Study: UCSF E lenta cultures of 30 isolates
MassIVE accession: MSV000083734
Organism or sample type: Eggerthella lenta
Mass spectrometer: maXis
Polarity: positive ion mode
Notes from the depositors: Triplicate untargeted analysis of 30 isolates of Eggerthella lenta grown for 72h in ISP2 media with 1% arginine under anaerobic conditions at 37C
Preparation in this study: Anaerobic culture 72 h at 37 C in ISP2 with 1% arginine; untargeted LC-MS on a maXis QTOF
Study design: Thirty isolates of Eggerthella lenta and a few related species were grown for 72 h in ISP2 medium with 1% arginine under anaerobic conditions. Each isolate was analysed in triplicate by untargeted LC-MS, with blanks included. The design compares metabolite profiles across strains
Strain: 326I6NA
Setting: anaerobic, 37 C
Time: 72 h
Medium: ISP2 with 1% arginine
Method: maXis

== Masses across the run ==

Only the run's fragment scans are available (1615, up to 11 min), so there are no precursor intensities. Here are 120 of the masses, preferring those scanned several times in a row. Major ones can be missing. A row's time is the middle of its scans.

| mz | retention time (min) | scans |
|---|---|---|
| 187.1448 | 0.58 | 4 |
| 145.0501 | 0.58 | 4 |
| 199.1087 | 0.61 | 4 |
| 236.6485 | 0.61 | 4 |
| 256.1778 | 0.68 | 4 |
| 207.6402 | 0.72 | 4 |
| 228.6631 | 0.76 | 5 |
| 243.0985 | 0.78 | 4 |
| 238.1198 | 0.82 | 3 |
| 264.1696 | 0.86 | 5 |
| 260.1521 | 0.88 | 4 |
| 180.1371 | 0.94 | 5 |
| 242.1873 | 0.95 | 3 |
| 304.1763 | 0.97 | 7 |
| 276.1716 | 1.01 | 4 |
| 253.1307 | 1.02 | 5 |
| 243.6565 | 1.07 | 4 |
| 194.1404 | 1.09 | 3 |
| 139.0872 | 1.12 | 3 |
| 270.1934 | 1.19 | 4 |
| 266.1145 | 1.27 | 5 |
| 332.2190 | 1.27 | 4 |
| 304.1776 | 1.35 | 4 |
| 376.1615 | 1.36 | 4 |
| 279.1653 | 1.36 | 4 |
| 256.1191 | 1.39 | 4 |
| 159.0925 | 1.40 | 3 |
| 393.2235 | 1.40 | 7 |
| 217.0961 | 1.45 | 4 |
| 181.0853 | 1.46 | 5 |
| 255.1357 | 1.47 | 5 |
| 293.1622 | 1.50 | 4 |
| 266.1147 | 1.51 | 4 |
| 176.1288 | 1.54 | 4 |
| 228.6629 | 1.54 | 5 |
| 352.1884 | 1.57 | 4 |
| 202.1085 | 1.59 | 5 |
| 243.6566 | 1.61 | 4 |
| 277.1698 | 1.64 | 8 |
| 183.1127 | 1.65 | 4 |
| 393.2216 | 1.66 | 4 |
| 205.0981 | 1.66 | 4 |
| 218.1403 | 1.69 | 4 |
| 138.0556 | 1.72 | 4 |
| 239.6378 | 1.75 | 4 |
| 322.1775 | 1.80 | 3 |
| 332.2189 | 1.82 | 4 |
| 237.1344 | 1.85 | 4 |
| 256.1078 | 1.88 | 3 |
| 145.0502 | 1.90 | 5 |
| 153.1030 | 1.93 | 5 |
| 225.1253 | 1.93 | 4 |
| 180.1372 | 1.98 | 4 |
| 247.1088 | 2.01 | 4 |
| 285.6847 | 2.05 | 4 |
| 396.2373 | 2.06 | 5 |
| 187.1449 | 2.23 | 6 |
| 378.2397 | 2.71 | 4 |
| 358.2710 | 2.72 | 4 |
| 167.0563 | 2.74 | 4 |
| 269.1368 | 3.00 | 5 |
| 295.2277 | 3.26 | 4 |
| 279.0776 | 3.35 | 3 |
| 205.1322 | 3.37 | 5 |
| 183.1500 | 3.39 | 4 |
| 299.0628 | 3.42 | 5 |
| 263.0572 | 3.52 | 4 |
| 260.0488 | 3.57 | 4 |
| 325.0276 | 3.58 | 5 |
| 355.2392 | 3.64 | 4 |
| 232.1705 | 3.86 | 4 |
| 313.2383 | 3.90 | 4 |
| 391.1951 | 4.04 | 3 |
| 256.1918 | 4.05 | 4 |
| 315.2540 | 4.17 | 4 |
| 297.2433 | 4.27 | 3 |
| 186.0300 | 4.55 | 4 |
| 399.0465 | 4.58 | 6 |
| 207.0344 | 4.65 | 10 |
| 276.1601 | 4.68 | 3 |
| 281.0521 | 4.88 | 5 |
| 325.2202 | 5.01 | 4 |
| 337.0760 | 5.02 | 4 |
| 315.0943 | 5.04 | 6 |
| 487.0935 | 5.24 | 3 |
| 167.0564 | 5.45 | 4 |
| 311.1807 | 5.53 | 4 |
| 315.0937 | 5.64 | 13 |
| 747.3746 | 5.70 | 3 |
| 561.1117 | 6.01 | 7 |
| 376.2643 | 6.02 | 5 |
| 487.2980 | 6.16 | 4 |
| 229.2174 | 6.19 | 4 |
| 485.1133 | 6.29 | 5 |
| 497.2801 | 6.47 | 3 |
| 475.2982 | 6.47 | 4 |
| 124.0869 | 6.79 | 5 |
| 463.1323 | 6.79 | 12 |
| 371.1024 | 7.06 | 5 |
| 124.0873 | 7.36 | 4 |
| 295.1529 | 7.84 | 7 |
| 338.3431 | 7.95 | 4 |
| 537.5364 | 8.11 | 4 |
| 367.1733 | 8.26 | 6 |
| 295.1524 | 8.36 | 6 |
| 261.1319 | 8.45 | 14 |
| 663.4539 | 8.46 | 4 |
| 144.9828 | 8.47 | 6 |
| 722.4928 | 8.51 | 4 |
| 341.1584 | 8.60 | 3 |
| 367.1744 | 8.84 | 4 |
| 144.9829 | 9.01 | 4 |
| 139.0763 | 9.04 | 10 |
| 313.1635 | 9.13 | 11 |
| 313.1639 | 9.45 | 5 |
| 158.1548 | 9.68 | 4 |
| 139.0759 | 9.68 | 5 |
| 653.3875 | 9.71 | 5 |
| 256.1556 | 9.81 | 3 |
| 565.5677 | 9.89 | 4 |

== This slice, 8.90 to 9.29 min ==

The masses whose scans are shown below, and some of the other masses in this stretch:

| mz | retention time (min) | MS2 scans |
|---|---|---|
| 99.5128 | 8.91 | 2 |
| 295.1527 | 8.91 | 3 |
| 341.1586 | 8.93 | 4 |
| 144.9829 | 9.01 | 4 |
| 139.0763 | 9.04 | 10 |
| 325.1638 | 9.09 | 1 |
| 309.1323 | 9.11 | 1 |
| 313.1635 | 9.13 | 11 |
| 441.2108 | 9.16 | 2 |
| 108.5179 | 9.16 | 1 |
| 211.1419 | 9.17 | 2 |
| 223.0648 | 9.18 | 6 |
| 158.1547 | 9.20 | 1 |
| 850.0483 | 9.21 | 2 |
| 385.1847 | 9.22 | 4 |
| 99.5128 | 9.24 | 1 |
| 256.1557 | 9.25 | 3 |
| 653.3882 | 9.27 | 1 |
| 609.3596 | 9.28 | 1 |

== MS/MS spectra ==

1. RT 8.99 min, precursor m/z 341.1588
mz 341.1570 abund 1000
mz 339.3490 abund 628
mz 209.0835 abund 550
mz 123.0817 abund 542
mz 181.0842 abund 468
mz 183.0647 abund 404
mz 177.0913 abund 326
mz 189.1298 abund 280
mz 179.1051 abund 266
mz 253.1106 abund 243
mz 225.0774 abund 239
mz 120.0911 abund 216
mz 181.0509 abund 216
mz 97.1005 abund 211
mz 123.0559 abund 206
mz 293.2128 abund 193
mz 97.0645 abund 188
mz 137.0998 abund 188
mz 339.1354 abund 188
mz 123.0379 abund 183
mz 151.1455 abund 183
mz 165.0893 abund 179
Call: Best ion formula, uncertain: C16H22N4NaO3+. This ion alone may not settle the call. Estimated probability 0.64.
Assigned peaks: 341.1570 C16H22N4NaO3+ precursor | 225.0774 C12H12NNaO2+• | 209.0835 C14H11NO+• | 183.0647 C8H8N4Na+ | 181.0842 C8H14NaO3+ | 179.1051 C9H16NaO2+ | 177.0913 C11H13O2+ | 165.0893 C8H14NaO2+ | 123.0559 C6H7N2O+ | 97.1005 C7H13+ | 97.0645 C6H9O+

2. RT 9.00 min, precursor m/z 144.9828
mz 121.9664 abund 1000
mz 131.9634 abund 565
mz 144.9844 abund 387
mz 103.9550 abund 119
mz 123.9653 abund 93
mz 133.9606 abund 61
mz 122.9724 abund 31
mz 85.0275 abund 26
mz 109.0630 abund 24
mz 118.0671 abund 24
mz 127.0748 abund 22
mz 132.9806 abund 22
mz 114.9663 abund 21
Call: Reads as inorganic or metal-containing ion. Estimated probability 0.80.

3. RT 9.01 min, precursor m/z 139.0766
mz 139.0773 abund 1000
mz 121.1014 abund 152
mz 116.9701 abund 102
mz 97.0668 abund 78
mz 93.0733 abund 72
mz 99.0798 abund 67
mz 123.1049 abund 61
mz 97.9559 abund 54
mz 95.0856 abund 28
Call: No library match. No confident formula. Neutral losses: C2H2O to 97.0668, CO2 to 95.0856. Fragments with one fitting formula: 95.0856 C7H11+.

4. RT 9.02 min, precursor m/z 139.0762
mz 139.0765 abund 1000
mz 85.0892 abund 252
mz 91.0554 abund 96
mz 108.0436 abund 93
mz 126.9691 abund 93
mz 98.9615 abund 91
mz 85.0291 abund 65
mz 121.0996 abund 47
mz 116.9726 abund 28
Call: Best ion formula, uncertain: C8H11O2+. This scan alone may not settle the call.

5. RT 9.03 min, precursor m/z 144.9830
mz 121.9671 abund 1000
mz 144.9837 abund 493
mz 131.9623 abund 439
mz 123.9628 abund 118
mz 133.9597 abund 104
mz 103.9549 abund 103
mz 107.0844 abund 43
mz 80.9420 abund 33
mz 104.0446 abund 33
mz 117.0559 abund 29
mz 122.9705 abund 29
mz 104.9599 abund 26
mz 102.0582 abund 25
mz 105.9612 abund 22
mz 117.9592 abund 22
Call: Reads as inorganic or metal-containing ion. Estimated probability 0.80.

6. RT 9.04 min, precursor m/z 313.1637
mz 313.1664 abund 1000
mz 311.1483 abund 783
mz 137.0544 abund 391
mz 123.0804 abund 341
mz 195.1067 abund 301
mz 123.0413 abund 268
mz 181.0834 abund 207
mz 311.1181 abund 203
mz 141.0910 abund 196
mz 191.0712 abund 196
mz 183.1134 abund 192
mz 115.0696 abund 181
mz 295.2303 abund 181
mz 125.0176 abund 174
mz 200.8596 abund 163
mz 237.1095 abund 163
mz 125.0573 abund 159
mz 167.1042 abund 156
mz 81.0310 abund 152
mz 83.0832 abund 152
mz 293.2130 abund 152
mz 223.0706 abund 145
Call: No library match. No confident formula. Neutral losses: C6H10O4 to 167.1042.

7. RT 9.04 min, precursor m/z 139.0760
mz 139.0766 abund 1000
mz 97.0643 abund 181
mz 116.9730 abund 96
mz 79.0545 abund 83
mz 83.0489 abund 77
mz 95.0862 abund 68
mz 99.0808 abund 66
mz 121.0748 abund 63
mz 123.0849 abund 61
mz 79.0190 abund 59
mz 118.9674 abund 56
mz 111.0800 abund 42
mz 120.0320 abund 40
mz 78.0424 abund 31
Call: C8H11O2+; most likely C8H10O2 as [M+H]+. No structure assigned. Estimated probability 0.76.
Structure candidates for C8H10O2 [M+H]+, most likely first: 3-Acetyl-2,5-dimethylfuran, CC(=O)c1cc(C)oc1C (0.29) | 3a-methyl-4,6a-dihydro-3H-cyclopenta[b]furan-2-one, CC12CC=CC1OC(=O)C2 (0.07) | 2-methyl-8-oxabicyclo[3.2.1]oct-6-en-3-one, CC1C(=O)CC2C=CC1O2 (0.05) | none of these (0.59)
Assigned peaks: 139.0766 C8H11O2+ precursor | 111.0800 C7H11O+ (CO lost) | 97.0643 C6H9O+ (C2H2O lost) | 95.0862 C7H11+ (CO2 lost) | 83.0489 C5H7O+ (C3H4O lost) | 79.0545 C6H7+ (C2H4O2 lost) | 79.0190 C5H3O+ (C3H8O lost)

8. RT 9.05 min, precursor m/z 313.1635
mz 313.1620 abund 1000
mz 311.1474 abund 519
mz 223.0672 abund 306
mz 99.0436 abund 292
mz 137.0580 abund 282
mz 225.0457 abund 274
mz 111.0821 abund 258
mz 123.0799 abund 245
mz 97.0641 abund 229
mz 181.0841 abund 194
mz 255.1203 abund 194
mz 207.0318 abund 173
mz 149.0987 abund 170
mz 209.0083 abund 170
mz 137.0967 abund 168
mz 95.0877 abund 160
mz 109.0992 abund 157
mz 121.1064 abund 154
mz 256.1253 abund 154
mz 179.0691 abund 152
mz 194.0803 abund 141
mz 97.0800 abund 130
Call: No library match. No confident formula. Fragments with one fitting formula: 137.0967 C9H13O+.

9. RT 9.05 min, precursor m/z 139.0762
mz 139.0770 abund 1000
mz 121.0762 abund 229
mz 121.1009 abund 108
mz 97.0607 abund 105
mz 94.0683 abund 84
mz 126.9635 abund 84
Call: Best ion formula, uncertain: C8H11O2+. This scan alone may not settle the call.

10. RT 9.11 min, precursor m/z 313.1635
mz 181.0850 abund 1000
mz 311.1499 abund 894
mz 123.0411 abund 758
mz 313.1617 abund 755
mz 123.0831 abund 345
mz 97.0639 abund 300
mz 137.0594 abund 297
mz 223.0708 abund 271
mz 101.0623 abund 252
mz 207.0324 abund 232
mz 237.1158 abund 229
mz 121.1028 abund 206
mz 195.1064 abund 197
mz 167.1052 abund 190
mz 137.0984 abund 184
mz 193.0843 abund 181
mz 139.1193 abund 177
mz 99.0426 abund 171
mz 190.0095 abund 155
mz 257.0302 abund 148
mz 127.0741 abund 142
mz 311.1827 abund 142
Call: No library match. No confident formula. Neutral losses: C6H10O4 to 167.1052.

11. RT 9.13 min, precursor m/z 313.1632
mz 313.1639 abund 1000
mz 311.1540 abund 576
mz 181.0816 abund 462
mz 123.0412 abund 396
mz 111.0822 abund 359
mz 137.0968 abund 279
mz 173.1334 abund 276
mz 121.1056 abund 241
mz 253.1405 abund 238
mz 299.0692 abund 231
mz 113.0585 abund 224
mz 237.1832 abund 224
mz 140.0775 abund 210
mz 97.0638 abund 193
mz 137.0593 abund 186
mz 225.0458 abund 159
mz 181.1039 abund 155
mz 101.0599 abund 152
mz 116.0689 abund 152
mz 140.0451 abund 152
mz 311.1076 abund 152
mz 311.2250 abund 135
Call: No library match. No confident formula. Neutral losses: C2H4O2 to 253.1405. Fragments with one fitting formula: 173.1334 C13H17+, 140.0451 C5H6N3O2+, 137.0968 C9H13O+.

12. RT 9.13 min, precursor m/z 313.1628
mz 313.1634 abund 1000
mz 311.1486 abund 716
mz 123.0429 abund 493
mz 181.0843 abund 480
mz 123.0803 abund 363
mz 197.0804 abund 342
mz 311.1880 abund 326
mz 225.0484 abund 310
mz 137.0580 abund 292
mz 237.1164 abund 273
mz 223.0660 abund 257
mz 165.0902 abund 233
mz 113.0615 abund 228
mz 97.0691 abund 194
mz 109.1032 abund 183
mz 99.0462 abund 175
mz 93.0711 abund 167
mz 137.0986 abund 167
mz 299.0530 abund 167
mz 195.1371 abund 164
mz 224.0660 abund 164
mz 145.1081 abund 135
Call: Best ion formula, uncertain: C14H26NaO6+. This spectrum alone may not be enough to confirm it.

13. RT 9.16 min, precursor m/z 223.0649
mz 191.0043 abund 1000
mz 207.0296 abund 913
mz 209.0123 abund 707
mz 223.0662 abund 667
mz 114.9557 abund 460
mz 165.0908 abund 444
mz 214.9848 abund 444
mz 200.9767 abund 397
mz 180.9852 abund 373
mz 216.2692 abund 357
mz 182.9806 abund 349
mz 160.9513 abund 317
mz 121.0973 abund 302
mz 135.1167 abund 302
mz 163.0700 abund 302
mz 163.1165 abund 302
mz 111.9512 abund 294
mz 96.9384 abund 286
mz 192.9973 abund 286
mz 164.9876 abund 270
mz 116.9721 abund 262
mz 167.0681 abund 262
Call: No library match. No confident formula.

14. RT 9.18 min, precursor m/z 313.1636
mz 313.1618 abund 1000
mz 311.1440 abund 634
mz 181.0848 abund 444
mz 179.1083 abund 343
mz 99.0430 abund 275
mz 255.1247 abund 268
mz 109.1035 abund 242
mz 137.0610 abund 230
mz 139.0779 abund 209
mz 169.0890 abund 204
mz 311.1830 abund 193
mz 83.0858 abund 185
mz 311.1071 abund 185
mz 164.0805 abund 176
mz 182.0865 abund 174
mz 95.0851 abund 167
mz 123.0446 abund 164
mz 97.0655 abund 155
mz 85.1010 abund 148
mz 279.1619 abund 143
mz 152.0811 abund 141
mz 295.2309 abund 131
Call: Best ion formula, uncertain: C14H26NaO6+. This spectrum alone may not be enough to confirm it.

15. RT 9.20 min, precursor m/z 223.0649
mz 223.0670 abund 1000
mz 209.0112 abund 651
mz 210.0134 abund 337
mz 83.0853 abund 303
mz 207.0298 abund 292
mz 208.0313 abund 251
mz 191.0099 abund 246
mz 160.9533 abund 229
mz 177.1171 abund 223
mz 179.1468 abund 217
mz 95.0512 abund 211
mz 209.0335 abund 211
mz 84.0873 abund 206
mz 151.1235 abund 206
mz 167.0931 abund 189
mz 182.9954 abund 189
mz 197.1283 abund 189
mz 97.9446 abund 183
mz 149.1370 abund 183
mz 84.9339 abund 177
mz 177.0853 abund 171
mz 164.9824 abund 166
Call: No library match. No confident formula. Fragments with one fitting formula: 83.0853 C6H11+.

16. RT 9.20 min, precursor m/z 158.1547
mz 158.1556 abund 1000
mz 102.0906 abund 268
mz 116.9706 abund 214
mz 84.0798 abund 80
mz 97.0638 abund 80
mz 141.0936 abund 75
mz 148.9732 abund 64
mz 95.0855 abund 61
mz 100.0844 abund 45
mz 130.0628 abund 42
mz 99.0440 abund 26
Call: Best ion formula, uncertain: C9H20NO+. This scan alone may not settle the call.

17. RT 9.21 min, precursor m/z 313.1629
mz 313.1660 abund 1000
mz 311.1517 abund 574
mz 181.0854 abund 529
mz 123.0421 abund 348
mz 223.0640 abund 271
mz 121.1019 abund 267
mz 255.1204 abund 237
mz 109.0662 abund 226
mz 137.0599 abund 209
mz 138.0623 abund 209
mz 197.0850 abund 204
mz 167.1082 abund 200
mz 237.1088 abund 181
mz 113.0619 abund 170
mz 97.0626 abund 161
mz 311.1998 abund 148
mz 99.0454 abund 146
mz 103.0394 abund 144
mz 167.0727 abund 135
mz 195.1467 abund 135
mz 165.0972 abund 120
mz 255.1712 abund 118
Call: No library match. No confident formula. Fragments with one fitting formula: 121.1019 C9H13+, 103.0394 C4H7O3+.

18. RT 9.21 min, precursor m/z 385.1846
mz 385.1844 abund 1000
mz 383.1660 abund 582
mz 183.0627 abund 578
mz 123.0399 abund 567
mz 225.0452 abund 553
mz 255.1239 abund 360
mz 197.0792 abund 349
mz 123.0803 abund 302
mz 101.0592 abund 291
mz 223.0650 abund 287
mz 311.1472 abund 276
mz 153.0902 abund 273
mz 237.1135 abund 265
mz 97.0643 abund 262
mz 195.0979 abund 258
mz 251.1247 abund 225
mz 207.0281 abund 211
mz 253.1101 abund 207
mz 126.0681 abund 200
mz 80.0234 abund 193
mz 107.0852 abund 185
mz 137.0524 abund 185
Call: Best ion formula, uncertain: C19H29O8+. This scan alone may not settle the call. Much of the strong signal is not assigned to this ion.

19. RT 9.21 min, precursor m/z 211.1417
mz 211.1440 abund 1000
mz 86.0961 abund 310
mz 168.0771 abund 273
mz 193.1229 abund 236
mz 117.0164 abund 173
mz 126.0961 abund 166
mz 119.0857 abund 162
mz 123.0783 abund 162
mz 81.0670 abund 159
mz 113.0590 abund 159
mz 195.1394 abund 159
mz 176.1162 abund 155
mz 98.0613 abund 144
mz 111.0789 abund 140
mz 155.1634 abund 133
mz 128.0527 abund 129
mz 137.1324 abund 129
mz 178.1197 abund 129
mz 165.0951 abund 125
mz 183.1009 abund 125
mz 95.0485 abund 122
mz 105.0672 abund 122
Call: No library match. No confident formula. Fragments with one fitting formula: 86.0961 C5H12N+. Often a marker: 86.0961 (leucine or isoleucine immonium); isomers are possible.

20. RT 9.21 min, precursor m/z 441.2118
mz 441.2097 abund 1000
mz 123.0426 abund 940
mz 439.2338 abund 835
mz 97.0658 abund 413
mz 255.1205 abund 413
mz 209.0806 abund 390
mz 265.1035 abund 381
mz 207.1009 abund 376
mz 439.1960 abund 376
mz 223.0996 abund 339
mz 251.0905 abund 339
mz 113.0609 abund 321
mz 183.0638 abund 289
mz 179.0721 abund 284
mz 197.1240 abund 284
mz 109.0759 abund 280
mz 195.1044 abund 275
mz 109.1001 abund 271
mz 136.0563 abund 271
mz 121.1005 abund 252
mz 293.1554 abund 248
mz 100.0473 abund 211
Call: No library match. No confident formula. Fragments with one fitting formula: 113.0609 C6H9O2+, 109.0759 C6H9N2+, 97.0658 C6H9O+.

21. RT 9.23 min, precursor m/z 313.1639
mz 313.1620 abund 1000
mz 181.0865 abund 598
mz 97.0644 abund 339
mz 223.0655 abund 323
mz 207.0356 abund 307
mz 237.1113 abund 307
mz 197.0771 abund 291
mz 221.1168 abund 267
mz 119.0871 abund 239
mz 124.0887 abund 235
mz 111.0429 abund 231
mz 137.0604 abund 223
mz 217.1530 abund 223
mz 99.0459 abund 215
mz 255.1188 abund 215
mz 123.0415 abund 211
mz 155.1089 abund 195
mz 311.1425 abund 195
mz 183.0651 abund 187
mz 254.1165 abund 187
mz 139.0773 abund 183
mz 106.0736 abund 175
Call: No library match. No confident formula.

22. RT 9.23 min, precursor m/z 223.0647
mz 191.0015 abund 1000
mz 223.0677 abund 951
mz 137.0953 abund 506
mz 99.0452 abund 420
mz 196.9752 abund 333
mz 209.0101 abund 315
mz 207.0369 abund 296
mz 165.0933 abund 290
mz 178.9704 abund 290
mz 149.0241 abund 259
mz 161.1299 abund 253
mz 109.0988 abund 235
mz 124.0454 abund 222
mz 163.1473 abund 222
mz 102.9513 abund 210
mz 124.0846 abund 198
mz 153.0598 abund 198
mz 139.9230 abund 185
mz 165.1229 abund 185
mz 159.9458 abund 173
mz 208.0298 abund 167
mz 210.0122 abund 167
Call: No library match. No confident formula. Fragments with one fitting formula: 99.0452 C5H7O2+.

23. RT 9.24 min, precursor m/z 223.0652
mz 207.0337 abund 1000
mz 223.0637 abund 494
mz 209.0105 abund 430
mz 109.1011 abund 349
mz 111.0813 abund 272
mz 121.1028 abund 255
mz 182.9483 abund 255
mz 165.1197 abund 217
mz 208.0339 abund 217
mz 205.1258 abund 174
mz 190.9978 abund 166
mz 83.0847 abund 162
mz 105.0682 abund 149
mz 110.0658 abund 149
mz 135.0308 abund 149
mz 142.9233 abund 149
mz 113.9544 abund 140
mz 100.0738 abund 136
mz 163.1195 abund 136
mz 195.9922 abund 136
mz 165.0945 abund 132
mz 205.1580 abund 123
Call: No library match. No confident formula. Fragments with one fitting formula: 111.0813 C7H11O+.

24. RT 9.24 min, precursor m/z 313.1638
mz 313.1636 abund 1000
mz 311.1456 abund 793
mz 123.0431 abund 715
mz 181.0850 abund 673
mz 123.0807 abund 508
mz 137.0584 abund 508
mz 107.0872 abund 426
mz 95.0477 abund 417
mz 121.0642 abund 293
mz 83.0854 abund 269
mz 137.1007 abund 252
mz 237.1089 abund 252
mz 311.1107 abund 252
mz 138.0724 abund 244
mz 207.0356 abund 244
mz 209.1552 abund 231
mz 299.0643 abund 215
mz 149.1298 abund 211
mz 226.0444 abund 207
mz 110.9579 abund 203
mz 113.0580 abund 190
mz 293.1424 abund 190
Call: Best ion formula, uncertain: C14H26NaO6+. This spectrum alone may not be enough to confirm it.

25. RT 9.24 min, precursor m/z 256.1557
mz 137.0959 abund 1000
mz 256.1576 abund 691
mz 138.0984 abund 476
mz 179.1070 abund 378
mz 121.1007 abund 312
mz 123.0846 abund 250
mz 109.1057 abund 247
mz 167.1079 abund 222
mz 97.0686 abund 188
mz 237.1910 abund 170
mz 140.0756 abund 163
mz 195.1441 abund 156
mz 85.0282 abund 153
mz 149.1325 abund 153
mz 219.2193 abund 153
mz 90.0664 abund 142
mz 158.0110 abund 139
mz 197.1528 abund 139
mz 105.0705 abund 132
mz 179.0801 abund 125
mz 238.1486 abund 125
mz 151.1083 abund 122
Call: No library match. No confident formula. Fragments with one fitting formula: 167.1079 C10H15O2+, 149.1325 C11H17+, 121.1007 C9H13+, 105.0705 C8H9+, 85.0282 C4H5O2+.

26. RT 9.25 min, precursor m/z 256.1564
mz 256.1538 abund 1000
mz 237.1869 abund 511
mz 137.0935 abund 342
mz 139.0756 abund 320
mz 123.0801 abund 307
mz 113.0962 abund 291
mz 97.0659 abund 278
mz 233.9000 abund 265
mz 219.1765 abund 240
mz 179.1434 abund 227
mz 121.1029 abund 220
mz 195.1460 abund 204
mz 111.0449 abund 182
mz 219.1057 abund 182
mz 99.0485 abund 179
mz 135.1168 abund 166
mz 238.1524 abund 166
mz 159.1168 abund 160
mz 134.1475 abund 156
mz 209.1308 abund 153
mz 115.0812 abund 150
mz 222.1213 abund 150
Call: Best ion formula, uncertain: C13H22NO4+. This scan alone may not settle the call.

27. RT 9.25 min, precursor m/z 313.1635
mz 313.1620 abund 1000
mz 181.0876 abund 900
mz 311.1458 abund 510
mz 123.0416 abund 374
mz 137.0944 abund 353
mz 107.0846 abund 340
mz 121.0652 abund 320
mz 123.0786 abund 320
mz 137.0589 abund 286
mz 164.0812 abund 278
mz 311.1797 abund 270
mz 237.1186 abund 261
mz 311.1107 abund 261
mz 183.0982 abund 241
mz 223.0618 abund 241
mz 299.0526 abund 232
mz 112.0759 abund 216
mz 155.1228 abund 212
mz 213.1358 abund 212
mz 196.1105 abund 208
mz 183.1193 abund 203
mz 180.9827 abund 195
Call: Best ion formula, uncertain: C14H26NaO6+. This spectrum alone may not be enough to confirm it.

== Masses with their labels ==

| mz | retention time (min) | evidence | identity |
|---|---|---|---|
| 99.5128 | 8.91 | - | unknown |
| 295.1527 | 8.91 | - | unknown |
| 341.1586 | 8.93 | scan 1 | tentatively C16H22N4NaO3+ |
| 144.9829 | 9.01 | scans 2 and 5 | probably an inorganic or metal-containing ion |
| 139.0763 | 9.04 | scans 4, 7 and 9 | probably C8H10O2 [M+H]+ |
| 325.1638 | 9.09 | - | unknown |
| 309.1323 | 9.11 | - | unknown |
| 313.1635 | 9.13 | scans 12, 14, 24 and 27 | tentatively C14H26NaO6+ |
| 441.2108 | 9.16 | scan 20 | unknown |
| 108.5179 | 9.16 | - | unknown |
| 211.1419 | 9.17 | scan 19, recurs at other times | unknown (perhaps background, or a peak's tail) |
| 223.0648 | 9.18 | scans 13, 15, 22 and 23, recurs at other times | unknown (perhaps background, or a peak's tail) |
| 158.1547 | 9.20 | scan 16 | tentatively C9H20NO+ |
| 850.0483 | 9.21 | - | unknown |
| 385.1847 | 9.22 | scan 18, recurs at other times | tentatively C19H29O8+ (the spectrum may be mixed) (perhaps background, or a peak's tail) |
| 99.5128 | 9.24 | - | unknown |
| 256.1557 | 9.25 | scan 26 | tentatively C13H22NO4+ |
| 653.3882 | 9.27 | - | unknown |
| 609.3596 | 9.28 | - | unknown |